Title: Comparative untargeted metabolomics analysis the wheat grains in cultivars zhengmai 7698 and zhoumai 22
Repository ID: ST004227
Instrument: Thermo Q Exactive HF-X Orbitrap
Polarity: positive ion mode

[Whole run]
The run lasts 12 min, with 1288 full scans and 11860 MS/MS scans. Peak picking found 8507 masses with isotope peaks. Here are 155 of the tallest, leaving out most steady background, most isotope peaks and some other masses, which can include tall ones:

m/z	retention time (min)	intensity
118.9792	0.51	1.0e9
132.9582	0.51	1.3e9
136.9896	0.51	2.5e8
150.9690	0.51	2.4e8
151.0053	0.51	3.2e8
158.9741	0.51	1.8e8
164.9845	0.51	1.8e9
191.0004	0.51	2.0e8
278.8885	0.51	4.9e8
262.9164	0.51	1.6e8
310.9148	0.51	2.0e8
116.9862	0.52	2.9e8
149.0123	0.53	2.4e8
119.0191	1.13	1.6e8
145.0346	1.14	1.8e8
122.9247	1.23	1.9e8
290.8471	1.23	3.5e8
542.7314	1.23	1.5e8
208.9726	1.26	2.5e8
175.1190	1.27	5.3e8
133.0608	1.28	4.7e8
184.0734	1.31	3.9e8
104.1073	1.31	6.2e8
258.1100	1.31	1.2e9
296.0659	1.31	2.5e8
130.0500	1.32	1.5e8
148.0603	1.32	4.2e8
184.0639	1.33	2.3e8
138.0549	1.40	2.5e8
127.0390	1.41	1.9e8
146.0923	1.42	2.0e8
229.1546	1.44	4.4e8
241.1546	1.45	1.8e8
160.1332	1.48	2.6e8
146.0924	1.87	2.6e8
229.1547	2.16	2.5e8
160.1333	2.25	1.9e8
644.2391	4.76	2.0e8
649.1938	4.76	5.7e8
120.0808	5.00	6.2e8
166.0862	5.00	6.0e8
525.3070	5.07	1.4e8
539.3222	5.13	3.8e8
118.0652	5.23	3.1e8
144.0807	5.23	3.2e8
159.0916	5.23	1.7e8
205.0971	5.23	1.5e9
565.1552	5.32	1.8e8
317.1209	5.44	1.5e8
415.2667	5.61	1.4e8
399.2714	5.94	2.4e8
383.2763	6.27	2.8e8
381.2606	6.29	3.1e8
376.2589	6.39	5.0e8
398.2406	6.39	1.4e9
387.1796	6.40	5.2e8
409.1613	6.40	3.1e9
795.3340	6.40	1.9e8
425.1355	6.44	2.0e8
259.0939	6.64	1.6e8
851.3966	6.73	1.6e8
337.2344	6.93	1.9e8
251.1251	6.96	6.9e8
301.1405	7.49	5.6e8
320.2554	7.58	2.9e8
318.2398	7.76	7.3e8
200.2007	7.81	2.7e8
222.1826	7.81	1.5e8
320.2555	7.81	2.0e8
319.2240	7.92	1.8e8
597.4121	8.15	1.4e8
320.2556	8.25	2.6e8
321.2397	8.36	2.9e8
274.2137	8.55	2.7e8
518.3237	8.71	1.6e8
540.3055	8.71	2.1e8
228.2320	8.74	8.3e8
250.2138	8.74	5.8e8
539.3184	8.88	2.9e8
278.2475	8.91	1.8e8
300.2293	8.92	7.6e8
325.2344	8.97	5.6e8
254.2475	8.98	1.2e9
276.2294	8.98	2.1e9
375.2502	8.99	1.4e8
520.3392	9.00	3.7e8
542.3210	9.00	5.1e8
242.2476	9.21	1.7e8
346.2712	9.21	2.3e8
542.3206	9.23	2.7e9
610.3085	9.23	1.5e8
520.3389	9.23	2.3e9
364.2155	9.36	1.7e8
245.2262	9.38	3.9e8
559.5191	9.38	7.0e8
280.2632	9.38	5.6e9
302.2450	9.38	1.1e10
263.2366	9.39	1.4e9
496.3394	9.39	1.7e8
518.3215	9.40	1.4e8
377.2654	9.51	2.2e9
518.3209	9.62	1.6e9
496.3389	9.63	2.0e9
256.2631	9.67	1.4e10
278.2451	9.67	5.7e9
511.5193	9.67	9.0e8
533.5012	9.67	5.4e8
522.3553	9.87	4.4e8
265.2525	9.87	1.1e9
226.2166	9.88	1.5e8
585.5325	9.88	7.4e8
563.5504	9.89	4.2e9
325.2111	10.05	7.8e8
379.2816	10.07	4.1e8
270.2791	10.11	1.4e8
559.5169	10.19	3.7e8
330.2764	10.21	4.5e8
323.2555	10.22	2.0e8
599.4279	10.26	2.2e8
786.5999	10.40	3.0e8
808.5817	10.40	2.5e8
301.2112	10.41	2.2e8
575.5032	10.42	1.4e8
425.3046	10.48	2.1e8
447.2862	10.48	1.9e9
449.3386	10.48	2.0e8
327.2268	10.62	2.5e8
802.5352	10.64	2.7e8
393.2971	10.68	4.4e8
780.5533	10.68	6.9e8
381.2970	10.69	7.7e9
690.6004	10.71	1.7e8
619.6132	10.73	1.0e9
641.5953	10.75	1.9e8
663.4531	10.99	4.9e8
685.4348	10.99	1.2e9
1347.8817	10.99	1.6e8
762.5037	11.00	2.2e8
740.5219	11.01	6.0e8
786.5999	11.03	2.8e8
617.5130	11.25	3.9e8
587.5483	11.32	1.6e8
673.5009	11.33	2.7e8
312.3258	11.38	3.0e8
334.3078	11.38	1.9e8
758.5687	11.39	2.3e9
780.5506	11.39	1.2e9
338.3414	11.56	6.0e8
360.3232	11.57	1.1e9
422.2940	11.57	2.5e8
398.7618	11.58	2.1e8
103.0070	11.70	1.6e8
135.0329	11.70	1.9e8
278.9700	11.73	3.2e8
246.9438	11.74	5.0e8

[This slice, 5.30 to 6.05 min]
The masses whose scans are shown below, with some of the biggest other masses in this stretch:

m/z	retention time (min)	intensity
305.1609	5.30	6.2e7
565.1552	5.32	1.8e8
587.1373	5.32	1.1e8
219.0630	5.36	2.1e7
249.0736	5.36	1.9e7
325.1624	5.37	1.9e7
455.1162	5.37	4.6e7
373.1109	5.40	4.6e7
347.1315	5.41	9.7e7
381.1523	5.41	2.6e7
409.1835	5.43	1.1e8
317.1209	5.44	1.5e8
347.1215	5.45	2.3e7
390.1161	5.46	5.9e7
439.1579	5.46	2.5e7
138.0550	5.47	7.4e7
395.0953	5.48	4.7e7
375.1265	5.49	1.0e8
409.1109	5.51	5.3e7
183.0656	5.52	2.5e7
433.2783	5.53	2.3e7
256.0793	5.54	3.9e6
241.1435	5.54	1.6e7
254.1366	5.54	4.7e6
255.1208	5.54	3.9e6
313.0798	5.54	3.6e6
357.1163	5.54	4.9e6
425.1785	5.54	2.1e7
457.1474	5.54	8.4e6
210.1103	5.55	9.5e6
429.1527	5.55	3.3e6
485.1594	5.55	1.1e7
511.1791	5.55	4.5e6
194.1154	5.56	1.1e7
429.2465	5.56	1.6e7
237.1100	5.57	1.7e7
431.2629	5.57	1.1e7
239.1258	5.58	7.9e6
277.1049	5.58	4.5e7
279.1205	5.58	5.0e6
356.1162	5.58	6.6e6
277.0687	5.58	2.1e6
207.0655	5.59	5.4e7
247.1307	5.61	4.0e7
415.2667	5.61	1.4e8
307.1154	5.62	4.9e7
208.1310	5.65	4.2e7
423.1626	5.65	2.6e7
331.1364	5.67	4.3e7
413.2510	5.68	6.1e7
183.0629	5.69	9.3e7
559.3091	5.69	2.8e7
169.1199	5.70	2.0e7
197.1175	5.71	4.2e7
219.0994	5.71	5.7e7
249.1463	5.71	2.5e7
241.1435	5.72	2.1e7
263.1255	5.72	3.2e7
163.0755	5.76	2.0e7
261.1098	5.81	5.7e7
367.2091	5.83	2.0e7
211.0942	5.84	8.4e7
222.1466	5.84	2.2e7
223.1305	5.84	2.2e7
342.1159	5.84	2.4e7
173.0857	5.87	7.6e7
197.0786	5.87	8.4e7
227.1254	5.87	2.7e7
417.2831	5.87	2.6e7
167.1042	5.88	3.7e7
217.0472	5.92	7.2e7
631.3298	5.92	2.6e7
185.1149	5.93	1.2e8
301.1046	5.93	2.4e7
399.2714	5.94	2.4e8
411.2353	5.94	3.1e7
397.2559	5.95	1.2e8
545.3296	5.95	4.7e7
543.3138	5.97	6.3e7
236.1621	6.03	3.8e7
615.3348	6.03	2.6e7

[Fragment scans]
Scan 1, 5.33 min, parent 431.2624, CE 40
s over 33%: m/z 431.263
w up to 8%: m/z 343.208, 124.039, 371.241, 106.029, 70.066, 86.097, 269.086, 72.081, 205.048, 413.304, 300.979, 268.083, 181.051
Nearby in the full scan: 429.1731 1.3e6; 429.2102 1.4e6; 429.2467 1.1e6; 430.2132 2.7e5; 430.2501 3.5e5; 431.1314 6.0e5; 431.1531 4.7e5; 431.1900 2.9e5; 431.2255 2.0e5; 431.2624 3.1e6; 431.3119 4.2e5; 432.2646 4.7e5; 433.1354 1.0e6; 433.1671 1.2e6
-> Mass differences fit C2H4O2 to 371.241. Low-mass fragments fit 86.097 C5H12N+, 72.081 C4H10N+, 70.066 C4H8N+. No confident formula. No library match.

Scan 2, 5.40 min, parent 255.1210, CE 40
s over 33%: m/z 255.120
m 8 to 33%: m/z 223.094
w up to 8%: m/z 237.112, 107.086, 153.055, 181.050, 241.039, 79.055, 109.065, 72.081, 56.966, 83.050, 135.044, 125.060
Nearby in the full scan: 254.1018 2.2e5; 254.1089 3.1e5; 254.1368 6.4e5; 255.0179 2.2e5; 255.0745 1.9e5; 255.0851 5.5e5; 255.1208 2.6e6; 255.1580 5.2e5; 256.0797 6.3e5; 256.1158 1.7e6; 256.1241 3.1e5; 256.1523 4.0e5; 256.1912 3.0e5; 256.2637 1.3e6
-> Mass differences fit H2O to 237.112. Low-mass fragments fit 107.086 C8H11+, 83.050 C5H7O+, 79.055 C6H7+, 72.081 C4H10N+. No confident formula. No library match.

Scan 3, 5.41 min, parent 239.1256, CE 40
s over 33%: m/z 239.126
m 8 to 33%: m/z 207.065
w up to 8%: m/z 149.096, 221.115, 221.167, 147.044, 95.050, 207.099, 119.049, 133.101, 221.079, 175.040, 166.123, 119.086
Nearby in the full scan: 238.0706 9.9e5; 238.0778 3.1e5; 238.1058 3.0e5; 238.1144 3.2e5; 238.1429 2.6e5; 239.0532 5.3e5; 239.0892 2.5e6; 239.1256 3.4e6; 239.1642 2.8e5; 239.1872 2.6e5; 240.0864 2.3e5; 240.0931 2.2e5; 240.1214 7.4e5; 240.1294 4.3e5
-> Mass differences fit H2O to 221.115, CH4O to 207.099. Low-mass fragments fit 166.123 C10H16NO+. No confident formula. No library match. The spectrum may be mixed.

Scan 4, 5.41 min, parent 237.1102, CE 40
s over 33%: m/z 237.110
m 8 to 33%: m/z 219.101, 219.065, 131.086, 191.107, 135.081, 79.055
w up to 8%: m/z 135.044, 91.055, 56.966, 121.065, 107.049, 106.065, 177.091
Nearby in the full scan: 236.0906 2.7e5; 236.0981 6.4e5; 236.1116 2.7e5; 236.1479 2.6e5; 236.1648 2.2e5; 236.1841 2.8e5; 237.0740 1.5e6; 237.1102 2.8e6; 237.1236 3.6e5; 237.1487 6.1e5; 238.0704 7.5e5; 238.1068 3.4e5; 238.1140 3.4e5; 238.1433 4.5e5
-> Mass differences fit H2O to 219.101. Low-mass fragments fit 106.065 C7H8N+, 79.055 C6H7+. No confident formula. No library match. The spectrum may be mixed.

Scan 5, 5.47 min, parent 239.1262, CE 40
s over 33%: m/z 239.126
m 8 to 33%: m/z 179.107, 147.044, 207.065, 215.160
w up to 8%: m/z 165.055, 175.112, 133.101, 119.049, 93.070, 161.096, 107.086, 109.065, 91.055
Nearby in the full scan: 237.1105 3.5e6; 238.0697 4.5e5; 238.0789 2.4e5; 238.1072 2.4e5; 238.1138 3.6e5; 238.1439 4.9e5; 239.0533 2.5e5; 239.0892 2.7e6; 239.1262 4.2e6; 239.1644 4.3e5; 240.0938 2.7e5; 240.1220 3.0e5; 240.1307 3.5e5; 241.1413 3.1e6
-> Tentative composition C11H20NaO4+. The call may need more than this one scan.
Peak assignments:
239.126 C11H20NaO4+ precursor
179.107 C11H15O2+
161.096 C11H13O+
133.101 C10H13+
119.049 C8H7O+
109.065 C7H9O+
107.086 C8H11+
93.070 C7H9+
91.055 C7H7+

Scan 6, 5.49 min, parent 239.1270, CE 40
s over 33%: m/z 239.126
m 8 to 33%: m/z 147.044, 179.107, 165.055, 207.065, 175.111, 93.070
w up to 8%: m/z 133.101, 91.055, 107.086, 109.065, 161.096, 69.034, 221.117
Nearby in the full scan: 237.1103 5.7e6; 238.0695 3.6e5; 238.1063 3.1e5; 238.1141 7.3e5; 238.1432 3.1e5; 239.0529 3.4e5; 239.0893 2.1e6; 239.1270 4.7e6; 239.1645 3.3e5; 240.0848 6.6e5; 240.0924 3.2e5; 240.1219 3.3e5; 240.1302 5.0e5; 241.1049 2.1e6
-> Mass differences fit C2H4O2 to 179.107, CH2O2 + H2O to 175.111, C5H8O4 to 107.086, C6H10O4 to 93.070. Tentative formulas, best first: C13H19O4+, score 0.67. Top candidate: [M+H]+ of C13H18O4. Under C13H19O4+: assigned ions: 179.107 C11H15O2+, 175.111 C12H15O+, 165.055 C9H9O3+, 161.096 C11H13O+, 133.101 C10H13+, 109.065 C7H9O+, 107.086 C8H11+, 93.070 C7H9+, 91.055 C7H7+, 69.034 C4H5O+. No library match.

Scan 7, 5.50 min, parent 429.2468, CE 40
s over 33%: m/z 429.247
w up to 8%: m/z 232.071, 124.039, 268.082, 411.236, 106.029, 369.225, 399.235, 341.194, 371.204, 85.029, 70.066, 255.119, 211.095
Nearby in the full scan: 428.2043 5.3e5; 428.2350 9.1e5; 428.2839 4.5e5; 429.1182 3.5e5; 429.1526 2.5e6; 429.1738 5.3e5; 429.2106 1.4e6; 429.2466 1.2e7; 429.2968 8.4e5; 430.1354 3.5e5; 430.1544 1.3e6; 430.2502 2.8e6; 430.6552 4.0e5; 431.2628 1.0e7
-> Low-mass fragments fit 124.039 C6H6NO2+, 85.029 C4H5O2+, 70.066 C4H8N+. No confident formula. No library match.

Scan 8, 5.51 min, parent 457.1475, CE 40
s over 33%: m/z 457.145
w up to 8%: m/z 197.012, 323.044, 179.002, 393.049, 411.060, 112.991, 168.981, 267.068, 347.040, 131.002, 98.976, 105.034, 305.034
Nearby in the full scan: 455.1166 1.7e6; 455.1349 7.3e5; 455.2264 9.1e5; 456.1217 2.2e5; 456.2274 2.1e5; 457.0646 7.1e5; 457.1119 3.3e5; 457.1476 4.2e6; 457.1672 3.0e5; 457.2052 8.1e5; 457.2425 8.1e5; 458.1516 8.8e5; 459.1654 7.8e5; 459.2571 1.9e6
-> No confident formula. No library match.

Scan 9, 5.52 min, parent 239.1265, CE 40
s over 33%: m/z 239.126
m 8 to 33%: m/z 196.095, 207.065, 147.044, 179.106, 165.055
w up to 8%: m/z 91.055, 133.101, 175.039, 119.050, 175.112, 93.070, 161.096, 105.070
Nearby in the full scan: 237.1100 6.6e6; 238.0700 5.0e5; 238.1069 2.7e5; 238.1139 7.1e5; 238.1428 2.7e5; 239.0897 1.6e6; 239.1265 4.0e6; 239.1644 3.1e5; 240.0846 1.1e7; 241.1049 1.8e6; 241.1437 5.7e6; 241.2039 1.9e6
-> Mass differences fit C2H4O2 to 179.106, CH2O2 + H2O to 175.112. Low-mass fragments fit 133.101 C10H13+, 105.070 C8H9+, 93.070 C7H9+, 91.055 C7H7+. No confident formula. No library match.

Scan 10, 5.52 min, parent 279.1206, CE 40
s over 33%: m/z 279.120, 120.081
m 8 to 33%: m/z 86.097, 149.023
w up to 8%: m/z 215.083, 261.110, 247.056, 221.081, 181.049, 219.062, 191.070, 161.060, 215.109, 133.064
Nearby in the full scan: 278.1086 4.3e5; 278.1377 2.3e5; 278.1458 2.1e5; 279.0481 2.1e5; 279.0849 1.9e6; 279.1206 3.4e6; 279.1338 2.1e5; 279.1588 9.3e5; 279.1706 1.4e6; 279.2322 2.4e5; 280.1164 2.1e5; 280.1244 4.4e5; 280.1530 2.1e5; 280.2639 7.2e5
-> Low-mass fragments fit 120.081 C8H10N+, 86.097 C5H12N+. No confident formula. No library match. The spectrum may be mixed.

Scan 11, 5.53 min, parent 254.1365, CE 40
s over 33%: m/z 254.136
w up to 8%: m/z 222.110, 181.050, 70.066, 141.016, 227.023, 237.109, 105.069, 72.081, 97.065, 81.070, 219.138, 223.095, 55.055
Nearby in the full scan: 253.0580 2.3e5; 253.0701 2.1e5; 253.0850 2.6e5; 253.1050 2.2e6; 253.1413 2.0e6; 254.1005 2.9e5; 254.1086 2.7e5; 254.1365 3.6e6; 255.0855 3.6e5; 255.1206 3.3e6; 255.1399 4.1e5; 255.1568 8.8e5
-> Tentative composition C11H21NNaO4+.
Peak assignments:
254.136 C11H21NNaO4+ precursor
223.095 C10H16NaO4+ (loss of CH5N)
222.110 C10H17NNaO3+ (loss of CH4O)
141.016 C4H6NaO4+
105.069 C8H9+
97.065 C6H9O+
81.070 C6H9+
72.081 C4H10N+
70.066 C4H8N+
55.055 C4H7+

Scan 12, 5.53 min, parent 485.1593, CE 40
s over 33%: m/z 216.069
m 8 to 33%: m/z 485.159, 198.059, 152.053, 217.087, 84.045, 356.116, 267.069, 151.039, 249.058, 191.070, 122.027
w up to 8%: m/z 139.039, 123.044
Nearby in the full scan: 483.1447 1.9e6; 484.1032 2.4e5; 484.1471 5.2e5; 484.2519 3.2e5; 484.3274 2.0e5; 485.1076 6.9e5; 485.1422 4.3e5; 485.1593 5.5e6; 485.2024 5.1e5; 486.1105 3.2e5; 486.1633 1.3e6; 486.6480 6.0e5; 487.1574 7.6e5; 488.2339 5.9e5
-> Mass differences fit C5H7NO3 to 356.116. Tentative formulas, best first: C21H29N2O9S+, score 0.65. Under C21H29N2O9S+: assigned ions: 356.116 C16H22NO6S+, 267.069 C13H15O4S+, 249.058 C13H13O3S+, 217.087 C13H13O3+, 216.069 C9H14NO3S+, 198.059 C9H12NO2S+, 191.070 C11H11O3+, 152.053 C8H10NS+, 151.039 C8H7O3+, 139.039 C7H7O3+, 123.044 C7H7O2+, 122.027 C3H8NO2S+, 84.045 C4H6NO+. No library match.

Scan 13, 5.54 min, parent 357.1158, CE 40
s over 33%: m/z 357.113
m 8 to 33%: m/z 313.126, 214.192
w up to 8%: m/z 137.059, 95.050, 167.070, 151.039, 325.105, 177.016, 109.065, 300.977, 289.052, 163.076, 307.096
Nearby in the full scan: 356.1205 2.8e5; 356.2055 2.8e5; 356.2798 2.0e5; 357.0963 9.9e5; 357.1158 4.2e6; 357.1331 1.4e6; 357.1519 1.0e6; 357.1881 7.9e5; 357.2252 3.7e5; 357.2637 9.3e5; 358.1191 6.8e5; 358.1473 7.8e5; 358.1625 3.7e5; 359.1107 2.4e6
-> Mass differences fit CO2 to 313.126. Low-mass fragments fit 95.050 C6H7O+. No confident formula. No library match. The spectrum may be mixed.

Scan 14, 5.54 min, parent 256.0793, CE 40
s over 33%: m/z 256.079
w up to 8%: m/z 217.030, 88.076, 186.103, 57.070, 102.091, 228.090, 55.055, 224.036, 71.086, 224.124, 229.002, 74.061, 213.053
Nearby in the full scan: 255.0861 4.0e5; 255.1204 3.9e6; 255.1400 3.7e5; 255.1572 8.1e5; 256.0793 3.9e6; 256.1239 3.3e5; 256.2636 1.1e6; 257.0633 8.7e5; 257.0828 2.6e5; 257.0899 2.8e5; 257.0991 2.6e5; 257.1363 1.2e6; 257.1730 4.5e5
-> The ion is C9H15NNaO6+. This ion alone may not settle the call.

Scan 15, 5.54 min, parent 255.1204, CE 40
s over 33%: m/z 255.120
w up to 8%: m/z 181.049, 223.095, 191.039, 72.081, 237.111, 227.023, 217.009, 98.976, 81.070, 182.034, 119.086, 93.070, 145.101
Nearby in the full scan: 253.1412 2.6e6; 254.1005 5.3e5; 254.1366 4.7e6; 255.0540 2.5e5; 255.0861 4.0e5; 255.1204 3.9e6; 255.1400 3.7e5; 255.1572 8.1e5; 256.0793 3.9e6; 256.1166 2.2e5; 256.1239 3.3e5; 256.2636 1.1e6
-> Tentative composition C11H20NaO5+. This ion alone may not settle the call.

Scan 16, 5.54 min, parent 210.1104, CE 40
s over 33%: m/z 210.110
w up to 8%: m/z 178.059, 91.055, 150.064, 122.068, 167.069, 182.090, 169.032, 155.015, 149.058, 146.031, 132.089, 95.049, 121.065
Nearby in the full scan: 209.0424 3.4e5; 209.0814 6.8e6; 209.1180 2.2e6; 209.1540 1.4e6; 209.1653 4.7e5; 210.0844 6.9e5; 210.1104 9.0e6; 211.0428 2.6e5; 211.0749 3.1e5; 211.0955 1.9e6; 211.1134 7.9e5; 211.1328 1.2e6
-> No confident formula. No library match.

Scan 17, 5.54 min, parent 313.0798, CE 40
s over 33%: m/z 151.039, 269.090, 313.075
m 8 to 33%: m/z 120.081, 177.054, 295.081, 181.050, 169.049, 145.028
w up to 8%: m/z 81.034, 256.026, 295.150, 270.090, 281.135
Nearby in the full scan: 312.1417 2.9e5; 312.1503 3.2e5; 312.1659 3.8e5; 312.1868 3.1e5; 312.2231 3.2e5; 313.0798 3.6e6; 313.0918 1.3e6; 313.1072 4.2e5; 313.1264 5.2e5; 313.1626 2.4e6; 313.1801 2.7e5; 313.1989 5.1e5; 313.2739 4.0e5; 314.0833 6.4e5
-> Tentative composition C14H14N2NaO5+. The call may need more than this one scan. The spectrum may be mixed.
Candidates for C14H14N2O5 [M+Na]+, with the chance of each:
Malonyltryptophan, O=C(O)CC(=O)NC(Cc1c[nH]c2ccccc12)C(=O)O 26%
not listed 74%
Peak assignments:
269.090 C13H14N2NaO3+ (loss of CO2)
181.050 C9H9O4+
177.054 C10H9O3+
169.049 C8H9O4+
151.039 C8H7O3+
120.081 C8H10N+
81.034 C5H5O+

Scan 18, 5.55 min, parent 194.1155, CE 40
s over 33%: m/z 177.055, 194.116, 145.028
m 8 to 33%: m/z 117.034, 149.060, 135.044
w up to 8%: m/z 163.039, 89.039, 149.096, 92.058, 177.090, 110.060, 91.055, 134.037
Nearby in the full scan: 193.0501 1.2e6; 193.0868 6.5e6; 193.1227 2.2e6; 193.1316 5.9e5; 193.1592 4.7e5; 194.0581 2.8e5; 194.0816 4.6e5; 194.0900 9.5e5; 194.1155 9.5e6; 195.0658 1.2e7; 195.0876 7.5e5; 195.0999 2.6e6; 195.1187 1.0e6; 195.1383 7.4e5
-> No confident formula. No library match.

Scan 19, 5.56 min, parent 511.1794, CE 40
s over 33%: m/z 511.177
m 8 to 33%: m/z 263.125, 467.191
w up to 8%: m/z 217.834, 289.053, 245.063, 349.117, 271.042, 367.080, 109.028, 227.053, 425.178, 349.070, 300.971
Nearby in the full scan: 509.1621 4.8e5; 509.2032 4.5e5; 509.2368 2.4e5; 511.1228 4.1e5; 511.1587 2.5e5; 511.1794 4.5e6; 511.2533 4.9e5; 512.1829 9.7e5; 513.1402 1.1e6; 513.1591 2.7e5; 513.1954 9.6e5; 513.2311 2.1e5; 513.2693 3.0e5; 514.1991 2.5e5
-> Mass differences fit CO2 to 467.191. No confident formula. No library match.

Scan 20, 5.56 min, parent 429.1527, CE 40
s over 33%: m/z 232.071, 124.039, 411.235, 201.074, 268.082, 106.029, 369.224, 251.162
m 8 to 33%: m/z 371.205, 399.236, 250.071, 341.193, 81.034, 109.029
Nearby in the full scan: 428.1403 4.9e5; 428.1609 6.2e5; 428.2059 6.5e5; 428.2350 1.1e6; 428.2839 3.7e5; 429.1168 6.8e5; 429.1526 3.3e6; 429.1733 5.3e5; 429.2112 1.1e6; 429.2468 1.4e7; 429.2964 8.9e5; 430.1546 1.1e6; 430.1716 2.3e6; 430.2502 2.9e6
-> Low-mass fragments fit 124.039 C6H6NO2+, 109.029 C6H5O2+, 81.034 C5H5O+. No confident formula. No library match. The spectrum may be mixed.

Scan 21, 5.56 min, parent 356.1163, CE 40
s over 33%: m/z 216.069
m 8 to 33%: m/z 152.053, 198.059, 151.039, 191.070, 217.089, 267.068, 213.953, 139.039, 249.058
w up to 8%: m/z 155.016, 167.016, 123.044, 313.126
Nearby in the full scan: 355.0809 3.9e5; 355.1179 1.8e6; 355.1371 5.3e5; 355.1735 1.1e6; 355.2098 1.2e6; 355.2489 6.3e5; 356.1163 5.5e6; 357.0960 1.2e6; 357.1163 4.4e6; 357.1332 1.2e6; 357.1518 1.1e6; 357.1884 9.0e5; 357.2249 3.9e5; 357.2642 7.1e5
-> No confident formula. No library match.

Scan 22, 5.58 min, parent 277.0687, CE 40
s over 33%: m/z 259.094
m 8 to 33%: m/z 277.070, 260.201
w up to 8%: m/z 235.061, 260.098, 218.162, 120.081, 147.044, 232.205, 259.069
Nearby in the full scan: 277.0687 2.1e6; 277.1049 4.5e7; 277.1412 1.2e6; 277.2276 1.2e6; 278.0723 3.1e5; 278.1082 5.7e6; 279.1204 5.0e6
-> Tentative composition C12H14NaO6+. This ion alone may not settle the call. The spectrum may be mixed.

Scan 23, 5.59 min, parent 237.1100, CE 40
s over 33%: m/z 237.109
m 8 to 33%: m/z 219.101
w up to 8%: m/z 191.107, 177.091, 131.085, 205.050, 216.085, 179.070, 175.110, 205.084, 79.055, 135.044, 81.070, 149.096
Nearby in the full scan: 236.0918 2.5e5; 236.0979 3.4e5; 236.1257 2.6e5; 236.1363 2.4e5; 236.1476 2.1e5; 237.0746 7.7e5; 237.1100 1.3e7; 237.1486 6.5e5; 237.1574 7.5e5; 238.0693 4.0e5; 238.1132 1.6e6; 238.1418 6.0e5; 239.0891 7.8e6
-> C11H18NaO4+; most likely C11H18O4 as [M+Na]+. No structure assigned. This scan alone may not settle the call.
Peak assignments:
237.109 C11H18NaO4+ precursor
205.084 C10H14NaO3+ (loss of CH4O)
177.091 C11H13O2+
175.110 C10H16NaO+ (loss of CH2O3)
149.096 C10H13O+
135.044 C8H7O2+
131.085 C10H11+
81.070 C6H9+
79.055 C6H7+

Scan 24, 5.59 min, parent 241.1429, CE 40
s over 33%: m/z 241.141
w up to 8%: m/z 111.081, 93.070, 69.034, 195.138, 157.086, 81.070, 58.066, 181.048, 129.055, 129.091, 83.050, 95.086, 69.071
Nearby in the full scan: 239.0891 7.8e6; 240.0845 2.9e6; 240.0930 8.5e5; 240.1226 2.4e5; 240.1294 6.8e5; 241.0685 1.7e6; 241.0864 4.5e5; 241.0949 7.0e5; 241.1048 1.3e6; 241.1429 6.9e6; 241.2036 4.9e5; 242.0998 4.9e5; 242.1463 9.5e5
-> Mass differences fit CH2O2 to 195.138, C6H10O4 to 95.086. Low-mass fragments fit 129.055 C6H9O3+, 111.081 C7H11O+, 95.086 C7H11+, 93.070 C7H9+, 83.050 C5H7O+, 81.070 C6H9+, 69.071 C5H9+, 69.034 C4H5O+, 58.066 C3H8N+. No confident formula. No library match.

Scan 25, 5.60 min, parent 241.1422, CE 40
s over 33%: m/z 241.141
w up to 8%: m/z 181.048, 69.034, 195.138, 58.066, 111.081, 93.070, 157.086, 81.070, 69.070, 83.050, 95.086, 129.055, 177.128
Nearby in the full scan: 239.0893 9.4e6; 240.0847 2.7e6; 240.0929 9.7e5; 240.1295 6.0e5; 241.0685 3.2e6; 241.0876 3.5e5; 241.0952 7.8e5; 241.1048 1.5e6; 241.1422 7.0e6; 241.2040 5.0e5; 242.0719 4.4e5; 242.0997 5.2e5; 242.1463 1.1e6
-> Mass differences fit CH2O2 to 195.138, CH2O2 + H2O to 177.128. Low-mass fragments fit 111.081 C7H11O+, 95.086 C7H11+, 93.070 C7H9+, 83.050 C5H7O+, 81.070 C6H9+, 69.070 C5H9+, 69.034 C4H5O+, 58.066 C3H8N+. No confident formula. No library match. The spectrum may be mixed.

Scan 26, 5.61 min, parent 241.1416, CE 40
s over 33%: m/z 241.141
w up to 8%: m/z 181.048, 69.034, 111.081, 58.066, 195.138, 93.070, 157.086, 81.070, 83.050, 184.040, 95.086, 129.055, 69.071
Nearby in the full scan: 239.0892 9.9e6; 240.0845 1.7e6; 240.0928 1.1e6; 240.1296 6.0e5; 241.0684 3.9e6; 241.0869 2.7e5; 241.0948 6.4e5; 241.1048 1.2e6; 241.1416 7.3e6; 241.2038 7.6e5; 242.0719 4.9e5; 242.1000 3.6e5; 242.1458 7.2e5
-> Tentative composition C11H22NaO4+. This ion alone may not settle the call.
Peak assignments:
241.141 C11H22NaO4+ precursor
157.086 C8H13O3+
129.055 C6H9O3+
111.081 C7H11O+
95.086 C7H11+
93.070 C7H9+
83.050 C5H7O+
81.070 C6H9+
69.071 C5H9+
69.034 C4H5O+

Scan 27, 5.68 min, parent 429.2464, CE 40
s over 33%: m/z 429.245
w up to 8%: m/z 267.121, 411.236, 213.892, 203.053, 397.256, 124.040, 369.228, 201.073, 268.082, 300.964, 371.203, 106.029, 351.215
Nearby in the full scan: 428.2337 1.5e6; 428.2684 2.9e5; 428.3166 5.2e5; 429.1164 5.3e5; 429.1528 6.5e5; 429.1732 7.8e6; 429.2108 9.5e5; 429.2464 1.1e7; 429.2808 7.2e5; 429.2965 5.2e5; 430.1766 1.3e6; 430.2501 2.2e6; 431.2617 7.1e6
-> Tentative composition C20H38NaO8+. This ion alone may not settle the call. The spectrum may be mixed.
Peak assignments:
429.245 C20H38NaO8+ precursor
411.236 C20H36NaO7+ (loss of H2O)
371.203 C17H32NaO7+ (loss of C3H6O)
351.215 C18H32NaO5+ (loss of C2H6O3)
267.121 C12H20NaO5+
203.053 C6H12NaO6+
201.073 C7H14NaO5+

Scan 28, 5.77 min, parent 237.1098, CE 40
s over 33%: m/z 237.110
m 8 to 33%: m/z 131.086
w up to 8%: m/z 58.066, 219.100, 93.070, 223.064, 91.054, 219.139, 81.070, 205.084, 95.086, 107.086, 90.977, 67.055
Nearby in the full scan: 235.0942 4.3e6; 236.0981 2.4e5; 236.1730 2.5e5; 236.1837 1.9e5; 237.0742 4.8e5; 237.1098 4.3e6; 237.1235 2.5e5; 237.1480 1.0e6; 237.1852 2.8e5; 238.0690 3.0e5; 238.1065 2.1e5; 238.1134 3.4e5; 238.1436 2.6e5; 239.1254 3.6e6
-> C11H18NaO4+; most likely C11H18O4 as [M+Na]+. No structure assigned. This scan alone may not settle the call.
Peak assignments:
237.110 C11H18NaO4+ precursor
219.100 C11H16NaO3+ (loss of H2O)
205.084 C10H14NaO3+ (loss of CH4O)
131.086 C10H11+
107.086 C8H11+
95.086 C7H11+
93.070 C7H9+
91.054 C7H7+
81.070 C6H9+
67.055 C5H7+

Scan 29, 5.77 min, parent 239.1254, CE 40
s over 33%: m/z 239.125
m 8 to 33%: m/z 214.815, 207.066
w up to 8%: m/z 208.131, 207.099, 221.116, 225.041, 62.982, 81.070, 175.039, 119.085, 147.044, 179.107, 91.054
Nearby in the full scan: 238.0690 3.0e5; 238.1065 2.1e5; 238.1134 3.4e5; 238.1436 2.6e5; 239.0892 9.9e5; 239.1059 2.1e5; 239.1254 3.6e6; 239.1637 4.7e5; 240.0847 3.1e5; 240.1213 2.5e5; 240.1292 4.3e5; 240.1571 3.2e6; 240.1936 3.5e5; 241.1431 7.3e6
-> The ion is C11H20NaO4+. This ion alone may not settle the call.

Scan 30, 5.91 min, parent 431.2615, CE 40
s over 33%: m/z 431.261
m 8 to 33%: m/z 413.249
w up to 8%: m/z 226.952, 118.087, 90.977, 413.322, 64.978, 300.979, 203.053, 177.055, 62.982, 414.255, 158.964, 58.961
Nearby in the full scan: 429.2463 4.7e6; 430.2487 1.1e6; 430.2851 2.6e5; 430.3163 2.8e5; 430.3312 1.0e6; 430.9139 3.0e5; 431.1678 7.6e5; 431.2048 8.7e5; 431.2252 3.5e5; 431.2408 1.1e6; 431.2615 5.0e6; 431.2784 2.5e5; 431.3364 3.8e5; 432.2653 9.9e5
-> Tentative composition C20H40NaO8+. This ion alone may not settle the call.

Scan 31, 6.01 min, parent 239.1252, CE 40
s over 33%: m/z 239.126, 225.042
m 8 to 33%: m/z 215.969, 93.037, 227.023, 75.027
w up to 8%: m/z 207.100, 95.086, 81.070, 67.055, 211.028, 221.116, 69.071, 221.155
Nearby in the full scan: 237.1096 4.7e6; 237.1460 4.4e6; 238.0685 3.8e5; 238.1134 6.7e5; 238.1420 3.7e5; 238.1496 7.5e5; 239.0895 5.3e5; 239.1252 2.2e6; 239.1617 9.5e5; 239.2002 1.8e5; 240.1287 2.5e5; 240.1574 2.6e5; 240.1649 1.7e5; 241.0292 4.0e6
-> C11H20NaO4+; most likely C11H20O4 as [M+Na]+. No structure assigned.

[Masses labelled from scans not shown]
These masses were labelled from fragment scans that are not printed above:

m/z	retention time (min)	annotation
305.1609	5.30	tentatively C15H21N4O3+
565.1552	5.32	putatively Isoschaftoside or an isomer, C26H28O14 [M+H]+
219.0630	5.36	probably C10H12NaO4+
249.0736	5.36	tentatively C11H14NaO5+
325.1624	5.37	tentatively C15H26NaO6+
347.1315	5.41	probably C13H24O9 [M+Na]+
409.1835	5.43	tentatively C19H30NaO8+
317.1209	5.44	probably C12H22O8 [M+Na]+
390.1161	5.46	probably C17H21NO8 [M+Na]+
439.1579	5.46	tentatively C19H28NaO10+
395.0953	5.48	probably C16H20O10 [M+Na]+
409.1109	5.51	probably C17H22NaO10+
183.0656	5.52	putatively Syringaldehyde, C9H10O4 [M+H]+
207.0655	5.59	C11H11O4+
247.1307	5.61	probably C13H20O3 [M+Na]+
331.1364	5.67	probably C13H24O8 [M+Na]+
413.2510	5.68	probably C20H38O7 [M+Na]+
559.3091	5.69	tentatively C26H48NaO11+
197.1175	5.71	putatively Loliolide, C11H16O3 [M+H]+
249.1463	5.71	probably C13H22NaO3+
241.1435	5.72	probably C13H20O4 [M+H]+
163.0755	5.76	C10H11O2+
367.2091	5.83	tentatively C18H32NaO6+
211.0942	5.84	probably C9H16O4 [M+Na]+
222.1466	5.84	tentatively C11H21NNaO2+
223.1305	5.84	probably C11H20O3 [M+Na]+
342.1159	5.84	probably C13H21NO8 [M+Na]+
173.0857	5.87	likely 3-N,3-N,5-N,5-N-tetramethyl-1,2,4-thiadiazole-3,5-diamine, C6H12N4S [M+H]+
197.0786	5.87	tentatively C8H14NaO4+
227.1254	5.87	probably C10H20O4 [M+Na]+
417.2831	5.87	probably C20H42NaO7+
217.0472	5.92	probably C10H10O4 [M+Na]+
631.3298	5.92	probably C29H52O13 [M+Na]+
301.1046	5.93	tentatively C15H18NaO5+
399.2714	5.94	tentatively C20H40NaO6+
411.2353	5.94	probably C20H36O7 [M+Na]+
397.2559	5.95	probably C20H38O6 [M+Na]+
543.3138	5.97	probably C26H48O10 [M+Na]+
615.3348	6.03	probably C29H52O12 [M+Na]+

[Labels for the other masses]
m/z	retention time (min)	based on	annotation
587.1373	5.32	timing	probably [M+Na]+ of the molecule that gives 565.1552 (putatively Isoschaftoside or an isomer)
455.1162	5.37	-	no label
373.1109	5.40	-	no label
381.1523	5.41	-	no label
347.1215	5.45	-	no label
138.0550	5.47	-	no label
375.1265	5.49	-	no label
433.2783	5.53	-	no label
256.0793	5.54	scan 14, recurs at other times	probably C9H15NNaO6+ (perhaps background, or a peak's tail)
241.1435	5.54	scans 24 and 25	no label
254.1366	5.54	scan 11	tentatively C11H21NNaO4+
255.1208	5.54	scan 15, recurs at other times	tentatively C11H20NaO5+ (perhaps background, or a peak's tail)
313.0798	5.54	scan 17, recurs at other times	tentatively C14H14N2NaO5+ (the spectrum may be mixed) (perhaps background, or a peak's tail)
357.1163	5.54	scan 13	no label
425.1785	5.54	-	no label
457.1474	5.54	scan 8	no label
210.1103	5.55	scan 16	no label
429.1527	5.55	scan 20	no label
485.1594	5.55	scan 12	no label
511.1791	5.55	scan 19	no label
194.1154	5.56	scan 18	no label
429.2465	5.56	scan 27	tentatively C20H38NaO8+ (the spectrum may be mixed)
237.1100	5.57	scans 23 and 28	probably C11H18O4 [M+Na]+
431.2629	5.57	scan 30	tentatively C20H40NaO8+
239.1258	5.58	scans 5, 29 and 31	probably C11H20O4 [M+Na]+
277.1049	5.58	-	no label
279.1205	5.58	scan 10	no label
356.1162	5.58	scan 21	no label
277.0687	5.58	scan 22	tentatively C12H14NaO6+ (the spectrum may be mixed)
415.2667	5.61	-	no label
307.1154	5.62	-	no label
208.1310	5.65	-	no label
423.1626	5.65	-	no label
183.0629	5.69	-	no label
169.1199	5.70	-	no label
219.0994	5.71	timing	probably [M+Na]+ of the molecule that gives 197.1175 (putatively Loliolide)
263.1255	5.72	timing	probably [M+Na]+ of the molecule that gives 241.1435 (C13H20O4)
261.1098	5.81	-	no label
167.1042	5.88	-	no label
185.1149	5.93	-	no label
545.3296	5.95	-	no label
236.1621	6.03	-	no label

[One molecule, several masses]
- At 5.32 min, 2 masses probably come from one molecule, putatively Isoschaftoside or an isomer (C26H28O14): 565.1552 [M+H]+ and 587.1373 [M+Na]+.
- At 5.71 min, 2 masses probably come from one molecule, putatively Loliolide (C11H16O3): 197.1175 [M+H]+ and 219.0994 [M+Na]+.
- At 5.72 min, 2 masses probably come from one molecule, C13H20O4: 241.1435 [M+H]+ and 263.1255 [M+Na]+.